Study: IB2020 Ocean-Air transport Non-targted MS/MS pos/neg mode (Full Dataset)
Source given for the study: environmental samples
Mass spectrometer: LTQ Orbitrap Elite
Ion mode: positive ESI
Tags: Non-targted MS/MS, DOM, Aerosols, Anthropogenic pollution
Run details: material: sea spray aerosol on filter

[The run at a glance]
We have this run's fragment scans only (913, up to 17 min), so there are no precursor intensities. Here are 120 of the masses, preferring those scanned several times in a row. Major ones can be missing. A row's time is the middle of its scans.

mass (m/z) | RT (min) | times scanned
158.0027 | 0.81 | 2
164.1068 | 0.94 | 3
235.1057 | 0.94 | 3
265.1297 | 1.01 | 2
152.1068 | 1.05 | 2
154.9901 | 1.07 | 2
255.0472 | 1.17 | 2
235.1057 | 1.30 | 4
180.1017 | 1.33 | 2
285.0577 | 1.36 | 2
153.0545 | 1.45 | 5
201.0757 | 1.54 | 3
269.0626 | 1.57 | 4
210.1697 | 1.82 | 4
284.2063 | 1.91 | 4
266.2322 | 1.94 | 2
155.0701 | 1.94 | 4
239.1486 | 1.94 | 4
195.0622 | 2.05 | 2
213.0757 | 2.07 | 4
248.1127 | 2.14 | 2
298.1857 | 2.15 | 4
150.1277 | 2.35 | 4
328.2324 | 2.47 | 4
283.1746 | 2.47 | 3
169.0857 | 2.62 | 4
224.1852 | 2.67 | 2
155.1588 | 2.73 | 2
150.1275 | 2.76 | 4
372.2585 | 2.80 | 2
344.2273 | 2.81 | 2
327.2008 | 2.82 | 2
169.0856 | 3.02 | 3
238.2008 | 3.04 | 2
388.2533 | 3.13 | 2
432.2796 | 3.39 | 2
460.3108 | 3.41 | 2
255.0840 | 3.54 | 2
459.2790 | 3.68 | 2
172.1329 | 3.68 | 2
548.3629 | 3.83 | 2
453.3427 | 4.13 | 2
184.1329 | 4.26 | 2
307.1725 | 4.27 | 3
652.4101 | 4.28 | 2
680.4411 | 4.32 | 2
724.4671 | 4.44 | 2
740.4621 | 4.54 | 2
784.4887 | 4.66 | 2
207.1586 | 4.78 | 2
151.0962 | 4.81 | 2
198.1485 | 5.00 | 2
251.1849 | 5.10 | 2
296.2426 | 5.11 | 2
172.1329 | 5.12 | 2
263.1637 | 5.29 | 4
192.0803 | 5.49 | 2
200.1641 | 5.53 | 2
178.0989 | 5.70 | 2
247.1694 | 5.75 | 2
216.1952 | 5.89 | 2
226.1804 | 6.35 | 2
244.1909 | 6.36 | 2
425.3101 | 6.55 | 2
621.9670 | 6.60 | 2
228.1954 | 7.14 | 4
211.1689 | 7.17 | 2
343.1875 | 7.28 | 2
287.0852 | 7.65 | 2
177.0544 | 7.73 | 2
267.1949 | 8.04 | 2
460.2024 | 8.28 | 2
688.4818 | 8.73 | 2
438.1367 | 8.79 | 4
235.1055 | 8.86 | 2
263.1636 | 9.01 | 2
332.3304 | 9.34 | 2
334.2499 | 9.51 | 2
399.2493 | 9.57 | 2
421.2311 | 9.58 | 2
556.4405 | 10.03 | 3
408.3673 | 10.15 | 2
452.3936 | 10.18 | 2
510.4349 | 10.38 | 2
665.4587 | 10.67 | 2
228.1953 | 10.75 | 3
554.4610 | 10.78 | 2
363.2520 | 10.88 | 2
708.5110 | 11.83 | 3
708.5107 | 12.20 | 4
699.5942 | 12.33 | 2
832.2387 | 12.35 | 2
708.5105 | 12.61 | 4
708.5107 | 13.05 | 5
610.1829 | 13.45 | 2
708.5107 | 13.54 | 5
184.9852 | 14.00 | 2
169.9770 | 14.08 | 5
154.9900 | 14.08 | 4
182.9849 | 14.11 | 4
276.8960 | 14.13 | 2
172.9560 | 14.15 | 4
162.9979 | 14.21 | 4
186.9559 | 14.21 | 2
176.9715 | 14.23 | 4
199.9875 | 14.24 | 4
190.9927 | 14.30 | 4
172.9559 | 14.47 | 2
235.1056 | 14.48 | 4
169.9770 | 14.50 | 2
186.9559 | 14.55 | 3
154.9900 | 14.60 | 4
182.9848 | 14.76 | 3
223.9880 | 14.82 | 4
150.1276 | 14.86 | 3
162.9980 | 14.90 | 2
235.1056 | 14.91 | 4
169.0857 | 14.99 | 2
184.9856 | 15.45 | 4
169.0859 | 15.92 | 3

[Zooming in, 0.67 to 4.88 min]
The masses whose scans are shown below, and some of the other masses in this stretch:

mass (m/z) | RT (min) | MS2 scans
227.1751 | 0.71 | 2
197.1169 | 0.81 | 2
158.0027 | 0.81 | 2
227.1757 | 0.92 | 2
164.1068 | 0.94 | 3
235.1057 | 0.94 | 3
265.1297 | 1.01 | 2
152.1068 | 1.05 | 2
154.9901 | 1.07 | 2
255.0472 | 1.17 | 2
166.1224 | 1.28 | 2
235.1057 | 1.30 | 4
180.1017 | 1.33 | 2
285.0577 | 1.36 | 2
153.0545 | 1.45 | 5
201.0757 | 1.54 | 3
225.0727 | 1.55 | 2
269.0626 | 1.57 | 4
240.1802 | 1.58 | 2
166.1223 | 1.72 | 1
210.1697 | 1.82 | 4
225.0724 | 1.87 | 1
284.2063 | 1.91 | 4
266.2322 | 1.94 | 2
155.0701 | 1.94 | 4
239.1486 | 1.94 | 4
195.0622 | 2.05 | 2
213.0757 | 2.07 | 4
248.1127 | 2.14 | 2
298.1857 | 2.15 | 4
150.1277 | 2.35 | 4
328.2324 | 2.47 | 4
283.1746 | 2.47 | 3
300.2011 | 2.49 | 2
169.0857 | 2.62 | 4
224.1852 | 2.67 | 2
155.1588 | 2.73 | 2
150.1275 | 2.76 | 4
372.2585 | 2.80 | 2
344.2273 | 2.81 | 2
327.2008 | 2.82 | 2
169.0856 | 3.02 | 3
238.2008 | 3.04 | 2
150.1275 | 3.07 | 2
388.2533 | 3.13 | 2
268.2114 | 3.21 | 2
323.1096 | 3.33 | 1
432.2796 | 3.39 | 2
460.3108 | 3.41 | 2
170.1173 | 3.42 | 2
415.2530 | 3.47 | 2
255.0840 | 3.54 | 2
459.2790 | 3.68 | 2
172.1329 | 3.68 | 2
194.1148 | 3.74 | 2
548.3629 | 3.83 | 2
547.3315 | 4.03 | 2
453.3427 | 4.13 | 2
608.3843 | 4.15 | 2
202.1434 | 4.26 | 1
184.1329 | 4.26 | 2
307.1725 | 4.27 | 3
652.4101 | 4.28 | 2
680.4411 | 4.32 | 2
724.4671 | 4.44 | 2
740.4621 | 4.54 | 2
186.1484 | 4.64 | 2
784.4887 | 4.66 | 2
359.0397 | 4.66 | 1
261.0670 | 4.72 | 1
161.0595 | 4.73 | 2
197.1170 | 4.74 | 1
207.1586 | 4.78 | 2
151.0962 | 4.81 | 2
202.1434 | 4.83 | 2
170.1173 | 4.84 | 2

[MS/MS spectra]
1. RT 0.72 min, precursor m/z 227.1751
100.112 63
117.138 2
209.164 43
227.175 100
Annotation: Ion formula C12H23N2O2+; adduct and structure open.

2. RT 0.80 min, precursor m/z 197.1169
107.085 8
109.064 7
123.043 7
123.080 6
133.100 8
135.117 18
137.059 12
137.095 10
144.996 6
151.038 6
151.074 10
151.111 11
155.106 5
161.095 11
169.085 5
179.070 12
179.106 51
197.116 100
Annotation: [M+H]+ of C11H16O3. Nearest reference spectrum Loliolide, CC1(C)CC(O)CC2(C)OC(=O)C=C12; the fit is partial, so an isomer is as likely.

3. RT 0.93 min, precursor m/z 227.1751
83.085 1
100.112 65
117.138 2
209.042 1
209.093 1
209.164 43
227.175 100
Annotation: Ion formula C12H23N2O2+; adduct and structure open.

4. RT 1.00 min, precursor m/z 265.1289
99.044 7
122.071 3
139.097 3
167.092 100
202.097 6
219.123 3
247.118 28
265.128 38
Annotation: C12H17N4O3+; most likely C12H16N4O3 as [M+H]+. No structure assigned.

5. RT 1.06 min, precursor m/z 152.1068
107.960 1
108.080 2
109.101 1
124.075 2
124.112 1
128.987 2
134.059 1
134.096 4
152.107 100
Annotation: Ion formula C9H14NO+; adduct and structure open.
Structure candidates for C9H15NO2 [M+H-H2O]+, most likely first:
  2-(2,3,5,6,7,8-hexahydro-1H-pyrrolizin-1-yl)acetic acid, O=C(O)CC1CCN2CCCC12 0.16
  none of these 0.84

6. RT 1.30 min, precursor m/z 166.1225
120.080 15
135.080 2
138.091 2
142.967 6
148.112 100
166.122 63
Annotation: Ion formula C10H16NO+; adduct and structure open.

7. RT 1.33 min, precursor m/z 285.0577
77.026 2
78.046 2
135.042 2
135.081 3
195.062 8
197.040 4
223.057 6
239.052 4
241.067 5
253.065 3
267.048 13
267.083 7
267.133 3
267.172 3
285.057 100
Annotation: C10H14NaO8+; most likely C10H14O8 as [M+Na]+. No structure assigned.

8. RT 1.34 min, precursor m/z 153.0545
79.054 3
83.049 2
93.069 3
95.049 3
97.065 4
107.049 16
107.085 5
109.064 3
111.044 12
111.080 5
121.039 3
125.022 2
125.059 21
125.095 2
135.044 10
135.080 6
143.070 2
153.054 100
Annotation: Ion formula C8H9O3+; adduct and structure open.

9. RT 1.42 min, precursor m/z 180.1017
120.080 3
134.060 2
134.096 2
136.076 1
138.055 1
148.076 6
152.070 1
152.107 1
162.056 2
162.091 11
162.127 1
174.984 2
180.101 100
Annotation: C10H14NO2+; most likely C10H13NO2 as [M+H]+. No structure assigned.

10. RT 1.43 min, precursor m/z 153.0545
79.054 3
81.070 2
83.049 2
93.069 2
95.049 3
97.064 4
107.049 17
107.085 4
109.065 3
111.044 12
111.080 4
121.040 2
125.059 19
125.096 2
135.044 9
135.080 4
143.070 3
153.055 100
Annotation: Ion formula C8H9O3+; adduct and structure open.

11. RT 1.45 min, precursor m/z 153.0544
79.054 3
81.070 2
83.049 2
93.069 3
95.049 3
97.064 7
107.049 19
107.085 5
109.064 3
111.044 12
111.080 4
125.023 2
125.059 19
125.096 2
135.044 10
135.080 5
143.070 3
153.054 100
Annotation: Ion formula C8H9O3+; adduct and structure open.

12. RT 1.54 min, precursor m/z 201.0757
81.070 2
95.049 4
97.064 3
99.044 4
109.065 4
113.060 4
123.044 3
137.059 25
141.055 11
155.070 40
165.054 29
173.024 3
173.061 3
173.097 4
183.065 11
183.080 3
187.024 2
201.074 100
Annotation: Ion formula C9H13O5+; adduct and structure open.

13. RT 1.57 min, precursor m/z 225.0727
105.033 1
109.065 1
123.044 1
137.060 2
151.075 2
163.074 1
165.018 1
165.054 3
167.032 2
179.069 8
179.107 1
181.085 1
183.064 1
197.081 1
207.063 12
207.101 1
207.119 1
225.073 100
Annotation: C9H14NaO5+; most likely C9H14O5 as [M+Na]+. No structure assigned.

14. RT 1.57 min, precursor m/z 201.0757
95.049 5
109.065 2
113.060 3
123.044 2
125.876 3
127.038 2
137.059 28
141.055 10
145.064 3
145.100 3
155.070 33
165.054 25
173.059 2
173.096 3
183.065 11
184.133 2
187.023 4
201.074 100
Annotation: Ion formula C9H13O5+; adduct and structure open.

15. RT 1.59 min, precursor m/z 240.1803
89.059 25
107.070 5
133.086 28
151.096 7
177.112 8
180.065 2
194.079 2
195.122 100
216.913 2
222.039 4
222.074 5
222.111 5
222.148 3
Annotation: C10H26NO5+; most likely C10H22O5 as [M+NH4]+. No structure assigned.
Structure candidates for C10H22O5 [M+NH4]+, most likely first:
  3,6,9,12-Tetraoxatetradecan-1-ol, CCOCCOCCOCCOCCO 0.43
  none of these 0.57

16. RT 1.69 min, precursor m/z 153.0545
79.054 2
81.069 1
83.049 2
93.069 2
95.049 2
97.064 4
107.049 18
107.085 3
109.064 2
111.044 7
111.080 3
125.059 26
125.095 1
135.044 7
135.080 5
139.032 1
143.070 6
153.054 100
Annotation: Ion formula C8H9O3+; adduct and structure open.

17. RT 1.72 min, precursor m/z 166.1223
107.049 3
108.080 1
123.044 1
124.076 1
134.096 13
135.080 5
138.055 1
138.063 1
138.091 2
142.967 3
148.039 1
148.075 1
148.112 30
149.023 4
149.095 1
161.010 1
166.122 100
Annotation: Ion formula C10H16NO+; adduct and structure open.

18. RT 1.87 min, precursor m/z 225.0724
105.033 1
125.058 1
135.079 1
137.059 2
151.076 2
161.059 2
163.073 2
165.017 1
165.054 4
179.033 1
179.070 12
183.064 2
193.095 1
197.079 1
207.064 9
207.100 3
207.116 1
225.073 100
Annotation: C9H14NaO5+; most likely C9H14O5 as [M+Na]+. No structure assigned.

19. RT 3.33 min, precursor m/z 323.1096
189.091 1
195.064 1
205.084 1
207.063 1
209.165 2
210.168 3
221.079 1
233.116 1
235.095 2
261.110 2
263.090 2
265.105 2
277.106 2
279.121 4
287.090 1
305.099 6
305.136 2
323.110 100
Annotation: Precursor loses H2O to 305.099. C14H20NaO7+; most likely C14H20O7 as [M+Na]+. No structure assigned.

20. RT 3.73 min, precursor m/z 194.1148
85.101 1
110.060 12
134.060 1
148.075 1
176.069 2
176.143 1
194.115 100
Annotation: Best ion formula, uncertain: C9H17NNaO2+.

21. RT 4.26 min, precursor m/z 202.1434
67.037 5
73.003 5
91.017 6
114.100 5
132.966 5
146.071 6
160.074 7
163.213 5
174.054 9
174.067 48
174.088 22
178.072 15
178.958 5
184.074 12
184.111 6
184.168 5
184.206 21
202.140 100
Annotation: Best ion formula, uncertain: C10H20NO3+. This ion alone may not settle the call.

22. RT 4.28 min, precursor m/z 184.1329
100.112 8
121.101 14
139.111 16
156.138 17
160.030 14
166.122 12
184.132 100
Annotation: Ion formula C10H18NO2+; adduct and structure open.

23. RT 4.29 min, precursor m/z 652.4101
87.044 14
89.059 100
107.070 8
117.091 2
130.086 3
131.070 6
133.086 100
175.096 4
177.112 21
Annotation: Formula C28H58O15, ion [M+NH4]+. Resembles HO-PEG14-OH (OCCOCCOCCOCCOCCOCCOCCOCCOCCOCCOCCOCCOCCOCCO) but not peak for peak; possibly an isomer.

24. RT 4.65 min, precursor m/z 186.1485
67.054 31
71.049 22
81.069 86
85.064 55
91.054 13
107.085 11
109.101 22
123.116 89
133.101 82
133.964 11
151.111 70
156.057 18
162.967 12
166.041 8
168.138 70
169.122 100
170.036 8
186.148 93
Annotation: Ion formula C10H20NO2+; adduct and structure open.

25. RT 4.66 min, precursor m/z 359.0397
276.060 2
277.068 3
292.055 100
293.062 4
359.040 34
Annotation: Best ion formula, uncertain: C18H15O4S2+.
Structure candidates for C18H14O4S2 [M+H]+, most likely first:
  3,4-bis(ethenyl)anthracene-1,2-disulfinic acid, C=Cc1c(S(=O)O)c(S(=O)O)c2cc3ccccc3cc2c1C=C 0.43
  none of these 0.57

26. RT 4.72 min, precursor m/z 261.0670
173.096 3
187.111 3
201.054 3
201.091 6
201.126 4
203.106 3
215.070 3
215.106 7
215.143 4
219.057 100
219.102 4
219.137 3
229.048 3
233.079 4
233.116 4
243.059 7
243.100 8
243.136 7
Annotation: Likely metal adduct ion.

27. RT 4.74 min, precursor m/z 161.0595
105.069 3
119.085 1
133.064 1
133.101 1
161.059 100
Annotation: Ion formula C10H9O2+; adduct and structure open.

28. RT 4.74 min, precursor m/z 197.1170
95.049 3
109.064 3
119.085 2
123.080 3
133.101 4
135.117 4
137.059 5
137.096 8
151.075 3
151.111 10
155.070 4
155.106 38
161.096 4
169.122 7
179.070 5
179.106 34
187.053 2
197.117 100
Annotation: Ion formula C11H17O3+; adduct and structure open.

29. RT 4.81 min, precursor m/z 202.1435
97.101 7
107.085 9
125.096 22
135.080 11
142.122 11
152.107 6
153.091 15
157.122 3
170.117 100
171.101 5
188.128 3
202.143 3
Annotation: C10H20NO3+; most likely C10H19NO3 as [M+H]+. No structure assigned.
Structure candidates for C10H19NO3 [M+H]+, most likely first:
  methyl 9-amino-9-oxononanoate, COC(=O)CCCCCCCC(N)=O 0.42
  10-amino-10-oxodecanoic acid, NC(=O)CCCCCCCCC(=O)O 0.03
  8-amino-3,6-dimethyl-8-oxooctanoic acid, CC(CCC(C)CC(=O)O)CC(N)=O 0.03
  none of these 0.52

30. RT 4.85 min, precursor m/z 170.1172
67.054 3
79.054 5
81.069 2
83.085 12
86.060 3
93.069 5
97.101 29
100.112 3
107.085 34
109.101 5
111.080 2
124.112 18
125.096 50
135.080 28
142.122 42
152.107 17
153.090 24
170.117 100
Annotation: Ion formula C9H16NO2+; adduct and structure open. Possibly formed in the source.

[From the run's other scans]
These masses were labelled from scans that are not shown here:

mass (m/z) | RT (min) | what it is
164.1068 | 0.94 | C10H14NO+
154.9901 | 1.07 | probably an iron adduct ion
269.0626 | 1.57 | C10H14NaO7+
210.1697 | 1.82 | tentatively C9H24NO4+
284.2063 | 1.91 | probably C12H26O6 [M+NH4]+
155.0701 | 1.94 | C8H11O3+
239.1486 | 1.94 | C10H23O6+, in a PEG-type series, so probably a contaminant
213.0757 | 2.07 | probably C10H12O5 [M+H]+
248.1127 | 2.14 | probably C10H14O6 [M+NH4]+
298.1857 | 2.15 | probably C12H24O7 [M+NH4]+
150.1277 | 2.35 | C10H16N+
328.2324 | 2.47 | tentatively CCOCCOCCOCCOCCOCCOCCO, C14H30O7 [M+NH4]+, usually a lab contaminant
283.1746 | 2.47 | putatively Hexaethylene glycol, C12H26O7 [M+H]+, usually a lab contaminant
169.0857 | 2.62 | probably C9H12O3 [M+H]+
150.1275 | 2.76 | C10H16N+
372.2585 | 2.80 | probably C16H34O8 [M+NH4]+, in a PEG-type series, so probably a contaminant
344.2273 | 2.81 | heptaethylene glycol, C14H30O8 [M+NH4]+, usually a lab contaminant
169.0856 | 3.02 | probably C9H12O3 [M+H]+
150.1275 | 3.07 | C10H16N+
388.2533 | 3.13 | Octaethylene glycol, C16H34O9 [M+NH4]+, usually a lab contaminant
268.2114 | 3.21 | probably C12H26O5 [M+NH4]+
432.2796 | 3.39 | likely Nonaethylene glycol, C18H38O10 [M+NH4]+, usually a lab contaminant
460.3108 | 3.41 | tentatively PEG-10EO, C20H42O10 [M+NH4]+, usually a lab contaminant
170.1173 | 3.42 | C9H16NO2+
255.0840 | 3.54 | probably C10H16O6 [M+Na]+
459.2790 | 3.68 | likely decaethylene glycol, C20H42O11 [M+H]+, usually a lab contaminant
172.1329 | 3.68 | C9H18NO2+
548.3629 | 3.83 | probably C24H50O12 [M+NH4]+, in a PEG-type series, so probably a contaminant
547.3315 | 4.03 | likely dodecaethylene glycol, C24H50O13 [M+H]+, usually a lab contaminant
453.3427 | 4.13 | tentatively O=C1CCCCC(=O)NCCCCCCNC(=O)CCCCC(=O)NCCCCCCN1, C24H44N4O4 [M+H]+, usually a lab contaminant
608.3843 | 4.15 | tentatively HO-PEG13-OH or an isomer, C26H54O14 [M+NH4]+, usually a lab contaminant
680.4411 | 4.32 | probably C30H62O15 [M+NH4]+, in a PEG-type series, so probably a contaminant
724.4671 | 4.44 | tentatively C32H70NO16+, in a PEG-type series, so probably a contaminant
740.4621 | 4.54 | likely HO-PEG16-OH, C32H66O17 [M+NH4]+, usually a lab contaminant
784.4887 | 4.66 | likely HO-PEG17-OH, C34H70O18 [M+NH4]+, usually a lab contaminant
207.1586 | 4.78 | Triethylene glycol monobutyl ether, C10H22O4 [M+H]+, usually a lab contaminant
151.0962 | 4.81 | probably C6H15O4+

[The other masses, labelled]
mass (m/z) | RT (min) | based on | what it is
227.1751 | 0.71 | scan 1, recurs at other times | C12H23N2O2+ (perhaps background, or a peak's tail)
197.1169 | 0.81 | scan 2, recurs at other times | tentatively Loliolide or an isomer, C11H16O3 [M+H]+ (perhaps background, or a peak's tail)
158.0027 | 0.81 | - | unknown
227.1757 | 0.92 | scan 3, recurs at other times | C12H23N2O2+ (perhaps background, or a peak's tail)
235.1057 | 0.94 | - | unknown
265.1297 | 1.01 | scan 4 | probably C12H16N4O3 [M+H]+
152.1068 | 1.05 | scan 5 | C9H14NO+
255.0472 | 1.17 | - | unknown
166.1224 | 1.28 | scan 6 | C10H16NO+
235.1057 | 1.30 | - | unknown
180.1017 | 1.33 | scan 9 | probably C10H13NO2 [M+H]+
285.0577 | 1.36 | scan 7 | probably C10H14O8 [M+Na]+
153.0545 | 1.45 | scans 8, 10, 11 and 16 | C8H9O3+
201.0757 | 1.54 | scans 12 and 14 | C9H13O5+
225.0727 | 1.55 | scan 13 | probably C9H14O5 [M+Na]+
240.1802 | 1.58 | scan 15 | probably C10H22O5 [M+NH4]+
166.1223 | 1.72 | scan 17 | C10H16NO+
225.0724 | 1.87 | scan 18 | probably C9H14O5 [M+Na]+
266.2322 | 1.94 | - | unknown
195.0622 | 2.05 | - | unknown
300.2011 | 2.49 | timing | probably [M+NH4]+ of the molecule that gives 283.1746 (putatively Hexaethylene glycol), usually a lab contaminant
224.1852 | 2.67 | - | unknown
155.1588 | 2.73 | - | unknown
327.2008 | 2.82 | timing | probably [M+H]+ of the molecule that gives 344.2273 (heptaethylene glycol), usually a lab contaminant
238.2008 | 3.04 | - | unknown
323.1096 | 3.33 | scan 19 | probably C14H20O7 [M+Na]+
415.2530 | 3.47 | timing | probably [M+H]+ of the molecule that gives 432.2796 (likely Nonaethylene glycol), usually a lab contaminant
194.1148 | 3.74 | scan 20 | tentatively C9H17NNaO2+
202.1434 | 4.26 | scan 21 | tentatively C10H20NO3+
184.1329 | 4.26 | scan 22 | C10H18NO2+
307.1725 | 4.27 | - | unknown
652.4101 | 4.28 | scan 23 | tentatively HO-PEG14-OH or an isomer, C28H58O15 [M+NH4]+, usually a lab contaminant
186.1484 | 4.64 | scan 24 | C10H20NO2+
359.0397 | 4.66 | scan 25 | tentatively C18H15O4S2+
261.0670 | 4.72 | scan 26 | probably a metal adduct ion
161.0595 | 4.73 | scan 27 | C10H9O2+
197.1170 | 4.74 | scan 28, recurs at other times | C11H17O3+ (perhaps background, or a peak's tail)
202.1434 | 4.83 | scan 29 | probably C10H19NO3 [M+H]+
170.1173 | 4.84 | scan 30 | C9H16NO2+

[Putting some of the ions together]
- At 2.47 min, 2 masses probably come from one molecule, putatively Hexaethylene glycol (C12H26O7), usually a lab contaminant: 283.1746 [M+H]+ and 300.2011 [M+NH4]+.
- At 2.81 min, 2 masses probably come from one molecule, heptaethylene glycol (C14H30O8), usually a lab contaminant: 344.2273 [M+NH4]+ and 327.2008 [M+H]+.
- At 3.39 min, 2 masses probably come from one molecule, likely Nonaethylene glycol (C18H38O10), usually a lab contaminant: 432.2796 [M+NH4]+ and 415.2530 [M+H]+.